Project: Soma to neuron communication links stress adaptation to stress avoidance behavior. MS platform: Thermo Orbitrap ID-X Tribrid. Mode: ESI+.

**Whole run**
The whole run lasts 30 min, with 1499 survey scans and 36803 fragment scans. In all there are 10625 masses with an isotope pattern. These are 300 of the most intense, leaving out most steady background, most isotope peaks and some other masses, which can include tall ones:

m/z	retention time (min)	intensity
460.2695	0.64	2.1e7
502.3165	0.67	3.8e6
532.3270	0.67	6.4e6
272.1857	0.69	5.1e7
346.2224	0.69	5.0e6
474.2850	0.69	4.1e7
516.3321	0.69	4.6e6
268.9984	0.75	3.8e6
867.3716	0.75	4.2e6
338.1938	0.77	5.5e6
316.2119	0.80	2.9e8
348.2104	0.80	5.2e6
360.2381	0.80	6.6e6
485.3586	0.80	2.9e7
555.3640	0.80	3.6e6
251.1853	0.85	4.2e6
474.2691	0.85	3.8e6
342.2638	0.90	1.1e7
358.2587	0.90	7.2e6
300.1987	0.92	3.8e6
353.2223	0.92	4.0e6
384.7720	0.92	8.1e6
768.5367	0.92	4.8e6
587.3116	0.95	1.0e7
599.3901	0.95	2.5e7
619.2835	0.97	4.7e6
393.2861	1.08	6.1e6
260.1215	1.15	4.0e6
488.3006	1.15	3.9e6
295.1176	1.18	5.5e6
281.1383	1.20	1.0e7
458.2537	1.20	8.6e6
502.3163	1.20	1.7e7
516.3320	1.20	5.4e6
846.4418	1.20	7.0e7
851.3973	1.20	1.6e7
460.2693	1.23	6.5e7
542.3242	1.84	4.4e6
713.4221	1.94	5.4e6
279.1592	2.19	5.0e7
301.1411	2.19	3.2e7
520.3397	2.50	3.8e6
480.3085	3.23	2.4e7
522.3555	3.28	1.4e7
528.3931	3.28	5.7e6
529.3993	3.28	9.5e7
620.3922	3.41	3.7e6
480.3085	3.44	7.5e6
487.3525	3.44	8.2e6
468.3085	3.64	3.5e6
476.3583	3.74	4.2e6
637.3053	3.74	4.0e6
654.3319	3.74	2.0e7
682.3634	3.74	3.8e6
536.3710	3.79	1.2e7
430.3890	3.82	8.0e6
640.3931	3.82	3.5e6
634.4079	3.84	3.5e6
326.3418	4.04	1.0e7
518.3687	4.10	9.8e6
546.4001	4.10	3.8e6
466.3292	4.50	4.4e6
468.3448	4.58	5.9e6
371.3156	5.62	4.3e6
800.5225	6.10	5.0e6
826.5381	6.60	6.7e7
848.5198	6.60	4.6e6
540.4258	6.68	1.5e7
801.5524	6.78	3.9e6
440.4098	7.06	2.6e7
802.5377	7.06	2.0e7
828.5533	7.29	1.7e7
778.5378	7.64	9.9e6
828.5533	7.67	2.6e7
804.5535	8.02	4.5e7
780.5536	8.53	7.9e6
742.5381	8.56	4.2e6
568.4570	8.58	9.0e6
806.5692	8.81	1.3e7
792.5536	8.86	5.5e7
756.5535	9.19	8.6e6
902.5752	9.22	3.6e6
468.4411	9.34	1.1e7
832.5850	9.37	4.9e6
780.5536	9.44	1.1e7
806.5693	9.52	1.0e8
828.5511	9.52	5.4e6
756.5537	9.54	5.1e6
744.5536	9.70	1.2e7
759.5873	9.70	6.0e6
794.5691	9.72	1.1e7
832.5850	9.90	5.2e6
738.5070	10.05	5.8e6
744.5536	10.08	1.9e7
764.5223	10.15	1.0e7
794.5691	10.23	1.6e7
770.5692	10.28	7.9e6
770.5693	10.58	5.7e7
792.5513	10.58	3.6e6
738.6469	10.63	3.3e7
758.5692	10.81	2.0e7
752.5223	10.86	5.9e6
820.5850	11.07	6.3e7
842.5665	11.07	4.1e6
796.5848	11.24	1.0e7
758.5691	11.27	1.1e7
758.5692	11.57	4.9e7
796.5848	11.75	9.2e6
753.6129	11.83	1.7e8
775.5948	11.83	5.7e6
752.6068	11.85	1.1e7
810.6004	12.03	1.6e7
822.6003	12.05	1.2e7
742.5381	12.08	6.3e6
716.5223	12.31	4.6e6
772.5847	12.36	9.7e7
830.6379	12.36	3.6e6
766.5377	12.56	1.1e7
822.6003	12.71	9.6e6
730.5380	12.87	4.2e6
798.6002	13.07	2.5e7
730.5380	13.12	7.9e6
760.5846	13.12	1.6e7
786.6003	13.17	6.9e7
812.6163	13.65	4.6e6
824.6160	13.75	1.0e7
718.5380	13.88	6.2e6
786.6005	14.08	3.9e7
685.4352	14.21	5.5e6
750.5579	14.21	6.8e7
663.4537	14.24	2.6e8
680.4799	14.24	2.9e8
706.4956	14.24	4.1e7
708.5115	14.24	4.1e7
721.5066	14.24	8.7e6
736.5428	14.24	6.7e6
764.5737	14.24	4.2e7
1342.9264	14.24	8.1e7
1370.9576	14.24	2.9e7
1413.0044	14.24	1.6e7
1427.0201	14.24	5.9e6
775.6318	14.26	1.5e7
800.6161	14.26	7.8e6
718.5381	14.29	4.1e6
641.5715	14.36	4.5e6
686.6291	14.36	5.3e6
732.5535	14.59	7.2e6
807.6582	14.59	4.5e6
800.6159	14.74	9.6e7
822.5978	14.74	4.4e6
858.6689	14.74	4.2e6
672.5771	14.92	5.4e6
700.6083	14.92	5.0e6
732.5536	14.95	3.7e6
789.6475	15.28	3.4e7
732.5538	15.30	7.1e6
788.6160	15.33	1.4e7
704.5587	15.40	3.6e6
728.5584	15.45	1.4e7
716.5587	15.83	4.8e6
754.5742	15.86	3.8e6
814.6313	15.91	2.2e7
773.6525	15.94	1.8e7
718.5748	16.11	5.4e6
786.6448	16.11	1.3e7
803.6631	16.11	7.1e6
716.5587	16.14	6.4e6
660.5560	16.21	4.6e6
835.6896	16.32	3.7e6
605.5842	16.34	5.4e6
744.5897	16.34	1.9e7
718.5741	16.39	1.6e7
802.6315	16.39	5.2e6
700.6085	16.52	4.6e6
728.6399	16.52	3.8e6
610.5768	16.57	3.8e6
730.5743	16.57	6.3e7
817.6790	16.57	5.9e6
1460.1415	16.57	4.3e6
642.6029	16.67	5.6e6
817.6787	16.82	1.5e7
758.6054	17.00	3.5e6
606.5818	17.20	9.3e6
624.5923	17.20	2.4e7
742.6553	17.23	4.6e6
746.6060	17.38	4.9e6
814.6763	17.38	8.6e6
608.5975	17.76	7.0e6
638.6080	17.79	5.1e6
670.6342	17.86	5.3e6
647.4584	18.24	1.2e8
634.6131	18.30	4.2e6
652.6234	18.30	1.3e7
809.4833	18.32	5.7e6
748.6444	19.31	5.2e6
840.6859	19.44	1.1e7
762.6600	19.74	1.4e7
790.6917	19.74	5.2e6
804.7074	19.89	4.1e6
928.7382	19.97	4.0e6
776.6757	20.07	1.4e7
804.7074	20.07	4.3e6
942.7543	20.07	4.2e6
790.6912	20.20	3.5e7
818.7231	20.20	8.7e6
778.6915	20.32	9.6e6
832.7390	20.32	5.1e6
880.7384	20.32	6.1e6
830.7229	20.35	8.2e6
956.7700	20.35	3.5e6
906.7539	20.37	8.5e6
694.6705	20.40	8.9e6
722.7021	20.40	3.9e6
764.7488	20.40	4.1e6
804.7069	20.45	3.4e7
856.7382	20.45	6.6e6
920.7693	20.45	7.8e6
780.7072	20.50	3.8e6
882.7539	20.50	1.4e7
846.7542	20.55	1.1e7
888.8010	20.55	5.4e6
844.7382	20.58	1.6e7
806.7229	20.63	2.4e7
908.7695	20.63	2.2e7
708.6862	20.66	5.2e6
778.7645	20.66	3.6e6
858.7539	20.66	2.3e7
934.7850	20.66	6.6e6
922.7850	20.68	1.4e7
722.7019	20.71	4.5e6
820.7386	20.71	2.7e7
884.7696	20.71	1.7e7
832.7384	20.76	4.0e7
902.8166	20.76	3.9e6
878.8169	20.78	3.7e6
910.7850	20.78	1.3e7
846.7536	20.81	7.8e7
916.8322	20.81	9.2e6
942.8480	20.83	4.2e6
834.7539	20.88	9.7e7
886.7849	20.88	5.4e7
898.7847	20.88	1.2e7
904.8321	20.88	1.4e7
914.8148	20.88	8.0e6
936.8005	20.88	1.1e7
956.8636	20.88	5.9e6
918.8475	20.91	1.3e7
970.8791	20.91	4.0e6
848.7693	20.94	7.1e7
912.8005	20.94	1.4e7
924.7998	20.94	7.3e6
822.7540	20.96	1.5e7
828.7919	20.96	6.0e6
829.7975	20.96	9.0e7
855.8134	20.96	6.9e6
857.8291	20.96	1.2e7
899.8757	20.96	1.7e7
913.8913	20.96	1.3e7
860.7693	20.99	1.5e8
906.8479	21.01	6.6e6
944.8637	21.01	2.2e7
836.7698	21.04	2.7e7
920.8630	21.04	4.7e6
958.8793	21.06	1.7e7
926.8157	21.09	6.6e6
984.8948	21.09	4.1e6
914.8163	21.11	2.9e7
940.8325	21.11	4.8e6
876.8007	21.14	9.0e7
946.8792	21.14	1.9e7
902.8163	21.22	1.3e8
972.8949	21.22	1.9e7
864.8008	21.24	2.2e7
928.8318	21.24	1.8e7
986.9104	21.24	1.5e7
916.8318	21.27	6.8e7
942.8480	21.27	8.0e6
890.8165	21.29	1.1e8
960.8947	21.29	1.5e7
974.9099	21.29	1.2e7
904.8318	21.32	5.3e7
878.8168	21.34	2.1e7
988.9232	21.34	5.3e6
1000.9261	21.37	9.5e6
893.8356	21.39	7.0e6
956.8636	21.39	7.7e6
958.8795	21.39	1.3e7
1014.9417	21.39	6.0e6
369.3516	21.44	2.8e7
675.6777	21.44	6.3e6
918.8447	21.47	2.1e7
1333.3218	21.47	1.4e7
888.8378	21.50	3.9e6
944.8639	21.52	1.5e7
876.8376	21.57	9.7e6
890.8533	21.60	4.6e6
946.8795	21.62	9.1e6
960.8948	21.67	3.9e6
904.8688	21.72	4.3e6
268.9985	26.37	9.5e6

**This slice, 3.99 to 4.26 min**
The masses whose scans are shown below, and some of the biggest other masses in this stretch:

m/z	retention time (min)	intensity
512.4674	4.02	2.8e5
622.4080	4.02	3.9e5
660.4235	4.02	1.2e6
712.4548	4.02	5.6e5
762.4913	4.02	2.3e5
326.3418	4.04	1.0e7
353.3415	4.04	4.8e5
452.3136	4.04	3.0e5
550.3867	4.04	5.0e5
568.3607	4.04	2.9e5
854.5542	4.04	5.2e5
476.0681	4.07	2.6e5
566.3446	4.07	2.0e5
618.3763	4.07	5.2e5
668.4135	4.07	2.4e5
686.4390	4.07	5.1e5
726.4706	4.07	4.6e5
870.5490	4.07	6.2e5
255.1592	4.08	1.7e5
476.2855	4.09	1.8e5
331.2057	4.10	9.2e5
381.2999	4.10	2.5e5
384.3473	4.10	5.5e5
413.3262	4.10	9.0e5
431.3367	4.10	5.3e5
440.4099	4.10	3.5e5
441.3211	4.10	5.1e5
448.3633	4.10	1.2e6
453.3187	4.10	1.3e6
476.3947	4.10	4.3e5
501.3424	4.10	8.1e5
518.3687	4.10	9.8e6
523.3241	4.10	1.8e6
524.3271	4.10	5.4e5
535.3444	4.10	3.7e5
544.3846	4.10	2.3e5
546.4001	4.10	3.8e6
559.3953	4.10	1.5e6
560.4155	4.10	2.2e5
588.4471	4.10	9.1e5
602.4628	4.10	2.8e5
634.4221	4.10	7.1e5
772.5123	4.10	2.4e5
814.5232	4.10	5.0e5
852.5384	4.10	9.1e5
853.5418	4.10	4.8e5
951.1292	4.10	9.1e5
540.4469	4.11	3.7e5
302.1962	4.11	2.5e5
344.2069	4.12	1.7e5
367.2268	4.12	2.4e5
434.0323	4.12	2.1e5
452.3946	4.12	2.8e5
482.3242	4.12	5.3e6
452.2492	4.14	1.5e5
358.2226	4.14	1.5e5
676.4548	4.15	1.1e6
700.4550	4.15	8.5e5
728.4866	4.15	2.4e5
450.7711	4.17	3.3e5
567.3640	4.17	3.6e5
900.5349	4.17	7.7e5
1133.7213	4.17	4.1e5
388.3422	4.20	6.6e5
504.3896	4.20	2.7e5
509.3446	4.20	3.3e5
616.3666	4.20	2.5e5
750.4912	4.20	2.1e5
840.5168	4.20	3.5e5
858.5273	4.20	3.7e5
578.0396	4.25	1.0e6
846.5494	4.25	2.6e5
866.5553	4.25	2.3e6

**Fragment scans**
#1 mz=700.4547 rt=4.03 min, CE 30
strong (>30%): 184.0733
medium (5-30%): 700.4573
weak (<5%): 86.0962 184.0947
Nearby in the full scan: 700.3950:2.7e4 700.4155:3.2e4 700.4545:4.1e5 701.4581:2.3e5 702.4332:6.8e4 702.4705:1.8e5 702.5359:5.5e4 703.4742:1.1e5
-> Probably PS 31:2, C37H68NO10P, as [M+H-H2O]+. This scan alone may not settle the call. (p = 0.77).
Peak assignments: m/z 184.0733 C5H15NO4P+; m/z 700.4573 precursor

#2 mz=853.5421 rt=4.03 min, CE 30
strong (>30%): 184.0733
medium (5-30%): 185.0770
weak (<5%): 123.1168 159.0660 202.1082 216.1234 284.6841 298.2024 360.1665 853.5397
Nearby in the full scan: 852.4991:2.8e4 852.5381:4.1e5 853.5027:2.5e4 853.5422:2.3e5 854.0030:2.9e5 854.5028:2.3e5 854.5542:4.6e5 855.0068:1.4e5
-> Best ion formula, uncertain: C46H79NO11P+. (p = 0.79) Class: Glycerophospholipids. What was isolated is the M+1 isotope of that ion. The spectrum may be mixed.

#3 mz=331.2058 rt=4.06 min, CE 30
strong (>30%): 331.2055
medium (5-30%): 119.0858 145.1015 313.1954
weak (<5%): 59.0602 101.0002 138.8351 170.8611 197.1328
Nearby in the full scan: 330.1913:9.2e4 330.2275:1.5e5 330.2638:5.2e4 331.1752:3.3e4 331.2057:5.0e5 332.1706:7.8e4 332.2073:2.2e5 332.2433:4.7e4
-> C24H27O+; most likely C24H26O as [M+H]+. No structure assigned. (p = 0.92). Class: Benzene and substituted derivatives.
Peak assignments: m/z 119.0858 C9H11+; m/z 145.1015 C11H13+; m/z 197.1328 C15H17+; m/z 313.1954 C24H25+; m/z 331.2055 precursor
Ranked candidates for C24H26O [M+H]+: 2,6-bis[(3,4-dimethylphenyl)methylidene]cyclohexan-1-one, Cc1ccc(C=C2CCCC(=Cc3ccc(C)c(C)c3)C2=O)cc1C: 0.28; 2,6-bis[(2,4-dimethylphenyl)methylidene]cyclohexan-1-one, Cc1ccc(C=C2CCCC(=Cc3ccc(C)cc3C)C2=O)c(C)c1: 0.07; Cc1cc(C)cc(C=C2CCCC(=Cc3cc(C)cc(C)c3)C2=O)c1 (in silico): 0.05; 2,6-bis[(2,5-dimethylphenyl)methylidene]cyclohexan-1-one, Cc1ccc(C)c(C=C2CCCC(=Cc3cc(C)ccc3C)C2=O)c1: 0.04; none of these: 0.56

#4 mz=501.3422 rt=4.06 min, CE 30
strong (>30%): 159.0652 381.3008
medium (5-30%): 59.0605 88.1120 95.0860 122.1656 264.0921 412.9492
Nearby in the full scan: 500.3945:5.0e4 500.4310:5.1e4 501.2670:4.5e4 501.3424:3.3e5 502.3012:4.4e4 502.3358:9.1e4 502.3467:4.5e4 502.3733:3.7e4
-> [M+H]+ of C27H48O8; a weak lead is 2,3-diacetyloxypropyl 9-acetyloxyoctadecanoate, CCCCCCCCCC(CCCCCCCC(=O)OCC(COC(C)=O)OC(C)=O)OC(C)=O or something close to it.

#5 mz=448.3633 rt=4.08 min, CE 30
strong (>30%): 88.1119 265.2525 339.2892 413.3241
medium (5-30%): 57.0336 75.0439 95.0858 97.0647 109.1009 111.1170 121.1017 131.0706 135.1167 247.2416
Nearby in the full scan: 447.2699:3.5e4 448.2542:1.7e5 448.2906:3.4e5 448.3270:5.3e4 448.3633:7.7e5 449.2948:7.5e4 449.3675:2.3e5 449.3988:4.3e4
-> Ion formula C24H50NO6+; adduct and structure open. (p = 1.00). Class: Glycerolipids.
Peak assignments: m/z 57.0336 C3H5O+; m/z 75.0439 C3H7O2+; m/z 95.0858 C7H11+; m/z 97.0647 C6H9O+; m/z 109.1009 C8H13+; m/z 111.1170 C8H15+; m/z 121.1017 C9H13+; m/z 131.0706 C6H11O3+; m/z 135.1167 C10H15+; m/z 339.2892 C21H39O3+

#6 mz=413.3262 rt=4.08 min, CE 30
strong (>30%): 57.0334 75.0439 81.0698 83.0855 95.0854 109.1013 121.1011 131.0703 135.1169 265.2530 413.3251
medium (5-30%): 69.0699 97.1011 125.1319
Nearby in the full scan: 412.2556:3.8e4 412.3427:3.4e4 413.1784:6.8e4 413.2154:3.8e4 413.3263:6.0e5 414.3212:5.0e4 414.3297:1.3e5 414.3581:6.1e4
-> Comes out with scan 5, and together they fit one molecule, C24H46O6, as [M+NH4]+ there and [M+H-H2O]+ here. The ion is then C24H45O5+.
Peak assignments: m/z 57.0334 C3H5O+; m/z 69.0699 C5H9+; m/z 75.0439 C3H7O2+; m/z 81.0698 C6H9+; m/z 83.0855 C6H11+; m/z 95.0854 C7H11+; m/z 97.1011 C7H13+; m/z 109.1013 C8H13+; m/z 121.1011 C9H13+; m/z 125.1319 C9H17+; m/z 131.0703 C6H11O3+; m/z 135.1169 C10H15+; m/z 265.2530 C18H33O+; m/z 413.3251 precursor

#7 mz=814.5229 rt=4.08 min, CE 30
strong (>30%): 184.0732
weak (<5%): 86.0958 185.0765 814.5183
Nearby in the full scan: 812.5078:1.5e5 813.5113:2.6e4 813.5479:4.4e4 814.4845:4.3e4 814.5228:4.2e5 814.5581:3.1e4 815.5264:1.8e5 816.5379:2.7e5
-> Best ion formula, uncertain: C43H77NO11P+. (p = 0.68). Class: Glycerophospholipids.
Peak assignments: m/z 184.0732 C5H15NO4P+; m/z 814.5183 precursor

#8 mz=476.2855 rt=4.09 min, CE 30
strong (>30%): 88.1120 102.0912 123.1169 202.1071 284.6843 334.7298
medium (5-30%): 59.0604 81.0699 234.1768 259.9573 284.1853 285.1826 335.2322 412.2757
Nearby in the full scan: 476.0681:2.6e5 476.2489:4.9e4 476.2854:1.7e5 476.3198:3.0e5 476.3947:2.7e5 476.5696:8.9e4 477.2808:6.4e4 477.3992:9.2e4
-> By mass alone: 123.1169 C9H15+, 102.0912 C5H12NO+, 88.1120 C5H14N+, 81.0699 C6H9+, 59.0604 C2H7N2+. The spectrum may be mixed.

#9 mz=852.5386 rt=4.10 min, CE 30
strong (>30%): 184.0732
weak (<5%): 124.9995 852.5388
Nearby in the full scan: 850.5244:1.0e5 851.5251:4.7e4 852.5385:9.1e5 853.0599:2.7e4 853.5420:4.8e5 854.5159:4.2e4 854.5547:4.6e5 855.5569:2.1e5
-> Best ion formula, uncertain: C46H79NO11P+. (p = 0.81). Class: Glycerophospholipids.
Peak assignments: m/z 184.0732 C5H15NO4P+; m/z 852.5388 precursor

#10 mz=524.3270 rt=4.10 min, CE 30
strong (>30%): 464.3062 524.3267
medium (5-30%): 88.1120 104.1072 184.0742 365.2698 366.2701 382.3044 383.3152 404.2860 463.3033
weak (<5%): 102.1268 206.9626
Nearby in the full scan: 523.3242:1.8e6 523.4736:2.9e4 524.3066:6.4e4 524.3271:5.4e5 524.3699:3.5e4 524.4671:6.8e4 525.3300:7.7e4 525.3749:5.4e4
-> Ion formula C27H48NaO8+; adduct and structure open. What was isolated is the M+1 isotope of that ion.

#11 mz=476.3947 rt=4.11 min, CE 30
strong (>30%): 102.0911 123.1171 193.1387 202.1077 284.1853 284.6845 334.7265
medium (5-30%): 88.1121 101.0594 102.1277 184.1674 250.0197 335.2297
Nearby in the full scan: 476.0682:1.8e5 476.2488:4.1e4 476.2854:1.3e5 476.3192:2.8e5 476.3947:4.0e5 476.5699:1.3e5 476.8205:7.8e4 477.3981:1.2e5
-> Tentative formulas, best first: C26H54NO6+ 0.75. Under C26H54NO6+: assigned ions: 202.1077 C9H16NO4+, 123.1171 C9H15+, 101.0594 C5H9O2+. The spectrum may be mixed.

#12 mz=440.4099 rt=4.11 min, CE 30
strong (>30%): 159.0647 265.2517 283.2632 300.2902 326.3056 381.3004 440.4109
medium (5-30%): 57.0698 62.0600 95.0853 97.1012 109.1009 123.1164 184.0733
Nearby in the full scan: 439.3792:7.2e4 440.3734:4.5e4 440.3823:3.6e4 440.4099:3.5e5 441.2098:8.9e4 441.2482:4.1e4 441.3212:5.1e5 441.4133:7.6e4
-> By mass alone: 159.0647 C7H11O4+, 123.1164 C9H15+, 109.1009 C8H13+, 97.1012 C7H13+, 95.0853 C7H11+, 62.0600 C2H8NO+, 57.0698 C4H9+.

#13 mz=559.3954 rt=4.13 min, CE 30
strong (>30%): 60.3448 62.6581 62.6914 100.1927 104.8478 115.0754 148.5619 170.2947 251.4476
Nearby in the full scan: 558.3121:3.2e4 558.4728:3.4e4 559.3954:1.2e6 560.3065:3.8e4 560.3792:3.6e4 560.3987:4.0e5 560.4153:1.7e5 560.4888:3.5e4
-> Ion formula C29H55N2O8+; adduct and structure open. This ion alone may not settle the call. Much of the strong signal is not assigned to this ion.

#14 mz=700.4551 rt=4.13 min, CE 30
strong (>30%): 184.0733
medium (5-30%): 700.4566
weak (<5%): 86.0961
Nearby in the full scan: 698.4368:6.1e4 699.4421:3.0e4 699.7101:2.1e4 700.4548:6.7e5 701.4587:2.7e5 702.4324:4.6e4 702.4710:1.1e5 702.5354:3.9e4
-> Probably PS 31:2, C37H68NO10P, as [M+H-H2O]+. This scan alone may not settle the call. (p = 0.77).
Peak assignments: m/z 184.0733 C5H15NO4P+; m/z 700.4566 precursor

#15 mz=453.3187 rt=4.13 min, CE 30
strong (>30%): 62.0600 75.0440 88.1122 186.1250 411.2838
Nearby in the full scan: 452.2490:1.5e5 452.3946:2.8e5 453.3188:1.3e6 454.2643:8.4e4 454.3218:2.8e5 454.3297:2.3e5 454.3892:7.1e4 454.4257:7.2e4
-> Elutes with scan 5, and together they fit one molecule, C24H46O6, as [M+NH4]+ there and [M+Na]+ here. That would make the ion C24H46NaO6+.

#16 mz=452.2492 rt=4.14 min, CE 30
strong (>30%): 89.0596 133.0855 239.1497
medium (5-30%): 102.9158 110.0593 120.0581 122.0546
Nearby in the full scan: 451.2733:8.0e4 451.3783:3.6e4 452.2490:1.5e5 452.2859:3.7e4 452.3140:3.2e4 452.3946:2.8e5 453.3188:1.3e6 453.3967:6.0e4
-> By mass alone: 133.0855 C6H13O3+, 89.0596 C4H9O2+. Commonly read as 133.0855 (polyethylene glycol unit), 89.0596 (polyethylene glycol unit), though other structures fit. The spectrum may be mixed.

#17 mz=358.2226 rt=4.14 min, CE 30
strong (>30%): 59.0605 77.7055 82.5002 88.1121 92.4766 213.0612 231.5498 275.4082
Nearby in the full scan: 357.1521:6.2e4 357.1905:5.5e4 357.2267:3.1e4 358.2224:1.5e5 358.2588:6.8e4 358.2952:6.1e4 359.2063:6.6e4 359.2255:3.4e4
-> Best ion formula, uncertain: C18H32NO6+. This ion alone may not settle the call. Much of the strong signal is not assigned to this ion. The spectrum may be mixed.

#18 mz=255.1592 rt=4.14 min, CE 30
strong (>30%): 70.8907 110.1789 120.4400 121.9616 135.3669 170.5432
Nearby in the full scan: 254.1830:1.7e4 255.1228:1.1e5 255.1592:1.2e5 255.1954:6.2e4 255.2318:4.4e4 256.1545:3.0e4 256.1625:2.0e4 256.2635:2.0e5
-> Best ion formula, uncertain: C14H23O4+. This scan alone may not settle the call. Much of the strong signal is not assigned to this ion. The spectrum may be mixed.

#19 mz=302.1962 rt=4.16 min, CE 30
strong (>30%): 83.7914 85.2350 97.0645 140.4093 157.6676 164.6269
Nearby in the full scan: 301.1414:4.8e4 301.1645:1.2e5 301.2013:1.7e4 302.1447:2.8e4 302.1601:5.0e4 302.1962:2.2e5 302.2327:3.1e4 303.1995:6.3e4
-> Best ion formula, uncertain: C15H28NO5+. This scan alone may not settle the call. Much of the strong signal is not assigned to this ion.

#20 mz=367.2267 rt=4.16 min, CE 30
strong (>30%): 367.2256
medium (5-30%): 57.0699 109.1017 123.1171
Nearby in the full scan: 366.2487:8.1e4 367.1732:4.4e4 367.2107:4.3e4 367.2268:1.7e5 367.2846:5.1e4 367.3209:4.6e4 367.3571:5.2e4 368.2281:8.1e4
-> Ion formula C24H31O3+; adduct and structure open. (p = 0.90).
Peak assignments: m/z 57.0699 C4H9+; m/z 109.1017 C8H13+; m/z 123.1171 C9H15+; m/z 367.2256 precursor

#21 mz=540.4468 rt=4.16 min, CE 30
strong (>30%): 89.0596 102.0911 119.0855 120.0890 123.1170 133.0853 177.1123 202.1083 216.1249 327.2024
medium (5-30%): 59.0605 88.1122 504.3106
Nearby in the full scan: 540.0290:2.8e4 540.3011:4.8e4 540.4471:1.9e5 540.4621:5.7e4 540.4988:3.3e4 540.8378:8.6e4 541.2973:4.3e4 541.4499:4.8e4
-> Ion formula C28H62NO8+; adduct and structure open. (p = 0.97) Class: Organooxygen compounds. This scan alone may not settle the call. The spectrum may be mixed.
Peak assignments: m/z 119.0855 C9H11+; m/z 123.1170 C9H15+

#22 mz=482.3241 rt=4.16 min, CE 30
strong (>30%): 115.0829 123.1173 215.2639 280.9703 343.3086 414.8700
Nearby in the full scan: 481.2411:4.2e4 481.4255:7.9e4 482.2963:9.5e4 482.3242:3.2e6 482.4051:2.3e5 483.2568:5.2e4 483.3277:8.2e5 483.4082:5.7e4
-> Ion formula C23H49NO7P+; adduct and structure open. This scan alone may not settle the call.

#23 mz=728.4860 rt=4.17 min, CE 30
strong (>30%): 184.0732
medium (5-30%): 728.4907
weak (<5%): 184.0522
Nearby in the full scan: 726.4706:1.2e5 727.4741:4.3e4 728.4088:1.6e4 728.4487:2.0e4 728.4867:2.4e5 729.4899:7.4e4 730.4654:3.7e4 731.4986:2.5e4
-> Probably PS O-33:4, C39H70NO9P, as [M+H]+. (p = 0.71).
Peak assignments: m/z 184.0732 C5H15NO4P+; m/z 728.4907 precursor

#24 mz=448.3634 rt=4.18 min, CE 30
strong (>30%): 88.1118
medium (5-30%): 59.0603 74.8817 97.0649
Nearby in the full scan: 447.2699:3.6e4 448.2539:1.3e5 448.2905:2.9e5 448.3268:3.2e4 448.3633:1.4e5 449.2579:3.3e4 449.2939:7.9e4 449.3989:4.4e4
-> Best ion formula, uncertain: C24H50NO6+. This scan alone may not settle the call. (p = 0.88) The spectrum may be mixed.
Peak assignments: m/z 97.0649 C6H9O+

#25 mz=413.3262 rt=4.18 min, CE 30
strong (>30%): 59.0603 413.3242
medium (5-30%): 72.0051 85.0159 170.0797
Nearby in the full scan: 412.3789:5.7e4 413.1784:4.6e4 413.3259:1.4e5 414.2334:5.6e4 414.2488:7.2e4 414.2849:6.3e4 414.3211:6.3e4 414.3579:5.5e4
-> Appears at about the same time as scan 5, and the two masses fit one molecule, C24H46O6, as [M+NH4]+ there and [M+H-H2O]+ here. The ion is then C24H45O5+.

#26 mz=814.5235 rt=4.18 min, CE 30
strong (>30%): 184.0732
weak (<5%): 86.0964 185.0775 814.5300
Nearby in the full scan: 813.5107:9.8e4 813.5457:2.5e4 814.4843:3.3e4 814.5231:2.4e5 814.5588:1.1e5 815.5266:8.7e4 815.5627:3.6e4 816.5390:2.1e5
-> Best ion formula, uncertain: C43H77NO11P+. (p = 0.68). Class: Glycerophospholipids.
Peak assignments: m/z 184.0732 C5H15NO4P+; m/z 814.5300 precursor

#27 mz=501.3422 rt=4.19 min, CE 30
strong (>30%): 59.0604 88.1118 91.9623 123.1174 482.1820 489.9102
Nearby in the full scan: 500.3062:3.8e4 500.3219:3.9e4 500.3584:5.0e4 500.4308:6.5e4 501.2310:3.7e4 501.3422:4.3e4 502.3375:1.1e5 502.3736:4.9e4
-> Ion formula C27H49O8+; adduct and structure open. This scan alone may not settle the call. The spectrum may be mixed.

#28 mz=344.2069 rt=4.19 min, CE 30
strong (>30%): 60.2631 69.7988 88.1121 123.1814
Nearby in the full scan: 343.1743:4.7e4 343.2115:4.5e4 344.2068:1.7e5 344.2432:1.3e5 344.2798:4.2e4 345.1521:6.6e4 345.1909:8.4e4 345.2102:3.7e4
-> Best ion formula, uncertain: C17H30NO6+. This ion alone may not settle the call. Much of the strong signal is not assigned to this ion. The spectrum may be mixed.

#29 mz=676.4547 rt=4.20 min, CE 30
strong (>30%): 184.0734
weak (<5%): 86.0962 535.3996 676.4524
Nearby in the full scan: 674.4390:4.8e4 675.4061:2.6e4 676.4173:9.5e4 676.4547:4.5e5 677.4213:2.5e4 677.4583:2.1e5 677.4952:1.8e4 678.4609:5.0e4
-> C35H67NO9P+; most likely C35H66NO9P as [M+H]+. No structure assigned. (p = 0.87). Class: Glycerophospholipids.
Peak assignments: m/z 184.0734 C5H15NO4P+; m/z 676.4524 precursor

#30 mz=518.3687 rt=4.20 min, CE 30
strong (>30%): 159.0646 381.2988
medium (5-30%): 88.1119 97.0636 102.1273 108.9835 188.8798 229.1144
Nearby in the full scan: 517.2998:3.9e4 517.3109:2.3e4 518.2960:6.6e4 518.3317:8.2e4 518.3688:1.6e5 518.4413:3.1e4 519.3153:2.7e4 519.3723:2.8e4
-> Elutes with scan 4, and together they fit one molecule, C27H48O8, as [M+H]+ there and [M+NH4]+ here. The ion is then C27H52NO8+.
Peak assignments: m/z 159.0646 C7H11O4+; m/z 381.2988 C23H41O4+

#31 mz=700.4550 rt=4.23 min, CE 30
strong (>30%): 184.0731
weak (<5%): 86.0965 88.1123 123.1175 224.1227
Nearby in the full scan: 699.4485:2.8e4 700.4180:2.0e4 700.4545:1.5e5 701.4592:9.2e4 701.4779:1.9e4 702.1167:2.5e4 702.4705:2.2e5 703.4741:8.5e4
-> Probably PS 31:2, C37H68NO10P, as [M+H-H2O]+. This scan alone may not settle the call. (p = 0.77).
Peak assignments: m/z 184.0731 C5H15NO4P+

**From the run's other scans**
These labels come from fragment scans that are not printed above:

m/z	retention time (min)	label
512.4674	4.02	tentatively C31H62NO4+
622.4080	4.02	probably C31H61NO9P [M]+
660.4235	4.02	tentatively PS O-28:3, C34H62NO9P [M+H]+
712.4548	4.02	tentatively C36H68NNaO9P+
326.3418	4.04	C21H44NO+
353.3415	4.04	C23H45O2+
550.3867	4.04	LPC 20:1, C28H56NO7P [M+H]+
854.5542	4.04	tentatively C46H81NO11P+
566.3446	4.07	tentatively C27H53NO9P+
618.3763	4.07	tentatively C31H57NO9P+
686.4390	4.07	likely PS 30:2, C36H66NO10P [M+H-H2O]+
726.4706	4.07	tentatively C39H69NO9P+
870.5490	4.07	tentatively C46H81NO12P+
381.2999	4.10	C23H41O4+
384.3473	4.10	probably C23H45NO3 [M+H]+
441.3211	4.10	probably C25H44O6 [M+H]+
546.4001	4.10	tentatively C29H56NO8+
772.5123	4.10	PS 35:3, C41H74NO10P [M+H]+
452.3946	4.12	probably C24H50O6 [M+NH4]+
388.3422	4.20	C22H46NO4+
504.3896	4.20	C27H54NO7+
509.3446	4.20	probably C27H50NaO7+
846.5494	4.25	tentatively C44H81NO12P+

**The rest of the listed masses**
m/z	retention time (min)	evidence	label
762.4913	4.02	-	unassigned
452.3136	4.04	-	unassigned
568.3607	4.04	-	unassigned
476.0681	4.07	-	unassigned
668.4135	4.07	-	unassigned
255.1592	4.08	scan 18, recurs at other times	tentatively C14H23O4+ (the spectrum may be mixed) (perhaps background, or a peak's tail)
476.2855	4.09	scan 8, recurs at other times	unassigned (perhaps background, or a peak's tail)
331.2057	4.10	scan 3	probably C24H26O [M+H]+
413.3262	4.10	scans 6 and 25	C24H45O5+
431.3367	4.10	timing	probably [M+H]+ of the molecule that gives 453.3187 (tentatively C24H46O6)
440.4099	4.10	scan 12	unassigned
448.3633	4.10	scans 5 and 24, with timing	probably [M+NH4]+ of the molecule that gives 453.3187 (tentatively C24H46O6)
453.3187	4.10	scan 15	tentatively C24H46NaO6+ (the spectrum may be mixed), which with 431.3367 and 448.3633 fits [M+Na]+ of C24H46O6
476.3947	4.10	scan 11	unassigned
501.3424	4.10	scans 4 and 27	tentatively 2,3-diacetyloxypropyl 9-acetyloxyoctadecanoate or an isomer, C27H48O8 [M+H]+
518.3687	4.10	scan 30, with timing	probably [M+NH4]+ of the molecule that gives 501.3424 (C27H48O8)
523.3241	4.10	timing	probably [M+Na]+ of the molecule that gives 501.3424 (C27H48O8)
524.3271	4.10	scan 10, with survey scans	probably an isotope peak of 523.3241
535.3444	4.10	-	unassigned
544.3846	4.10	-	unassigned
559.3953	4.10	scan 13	probably C29H55N2O8+ (the spectrum may be mixed)
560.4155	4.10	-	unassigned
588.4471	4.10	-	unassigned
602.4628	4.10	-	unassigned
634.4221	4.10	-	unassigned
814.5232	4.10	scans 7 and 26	tentatively C43H77NO11P+
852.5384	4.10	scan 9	tentatively C46H79NO11P+
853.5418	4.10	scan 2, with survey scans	probably an isotope peak of 852.5384
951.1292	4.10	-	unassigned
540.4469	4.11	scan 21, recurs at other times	probably C28H62NO8+ (the spectrum may be mixed) (perhaps background, or a peak's tail)
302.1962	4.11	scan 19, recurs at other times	tentatively C15H28NO5+ (the spectrum may be mixed) (perhaps background, or a peak's tail)
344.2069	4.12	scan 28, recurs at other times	tentatively C17H30NO6+ (the spectrum may be mixed) (perhaps background, or a peak's tail)
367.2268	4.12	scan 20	C24H31O3+
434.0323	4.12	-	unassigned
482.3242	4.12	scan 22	probably C23H49NO7P+
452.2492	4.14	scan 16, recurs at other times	unassigned (perhaps background, or a peak's tail)
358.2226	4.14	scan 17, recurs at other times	tentatively C18H32NO6+ (the spectrum may be mixed) (perhaps background, or a peak's tail)
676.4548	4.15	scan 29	probably C35H66NO9P [M+H]+
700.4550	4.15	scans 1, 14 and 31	likely PS 31:2, C37H68NO10P [M+H-H2O]+
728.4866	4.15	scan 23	likely PS O-33:4, C39H70NO9P [M+H]+
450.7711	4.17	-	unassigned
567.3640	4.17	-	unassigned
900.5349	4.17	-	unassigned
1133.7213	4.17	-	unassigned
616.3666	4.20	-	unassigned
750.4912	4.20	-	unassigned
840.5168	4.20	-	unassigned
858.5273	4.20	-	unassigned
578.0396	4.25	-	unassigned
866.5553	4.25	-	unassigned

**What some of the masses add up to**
- At 4.10 min, 3 masses probably come from one molecule, tentatively 2,3-diacetyloxypropyl 9-acetyloxyoctadecanoate or an isomer (C27H48O8): 501.3424 [M+H]+, 523.3241 [M+Na]+ and 518.3687 [M+NH4]+.
- At 4.10 min, 3 masses probably come from one molecule, C24H46O6: 453.3187 [M+Na]+, 431.3367 [M+H]+ and 448.3633 [M+NH4]+.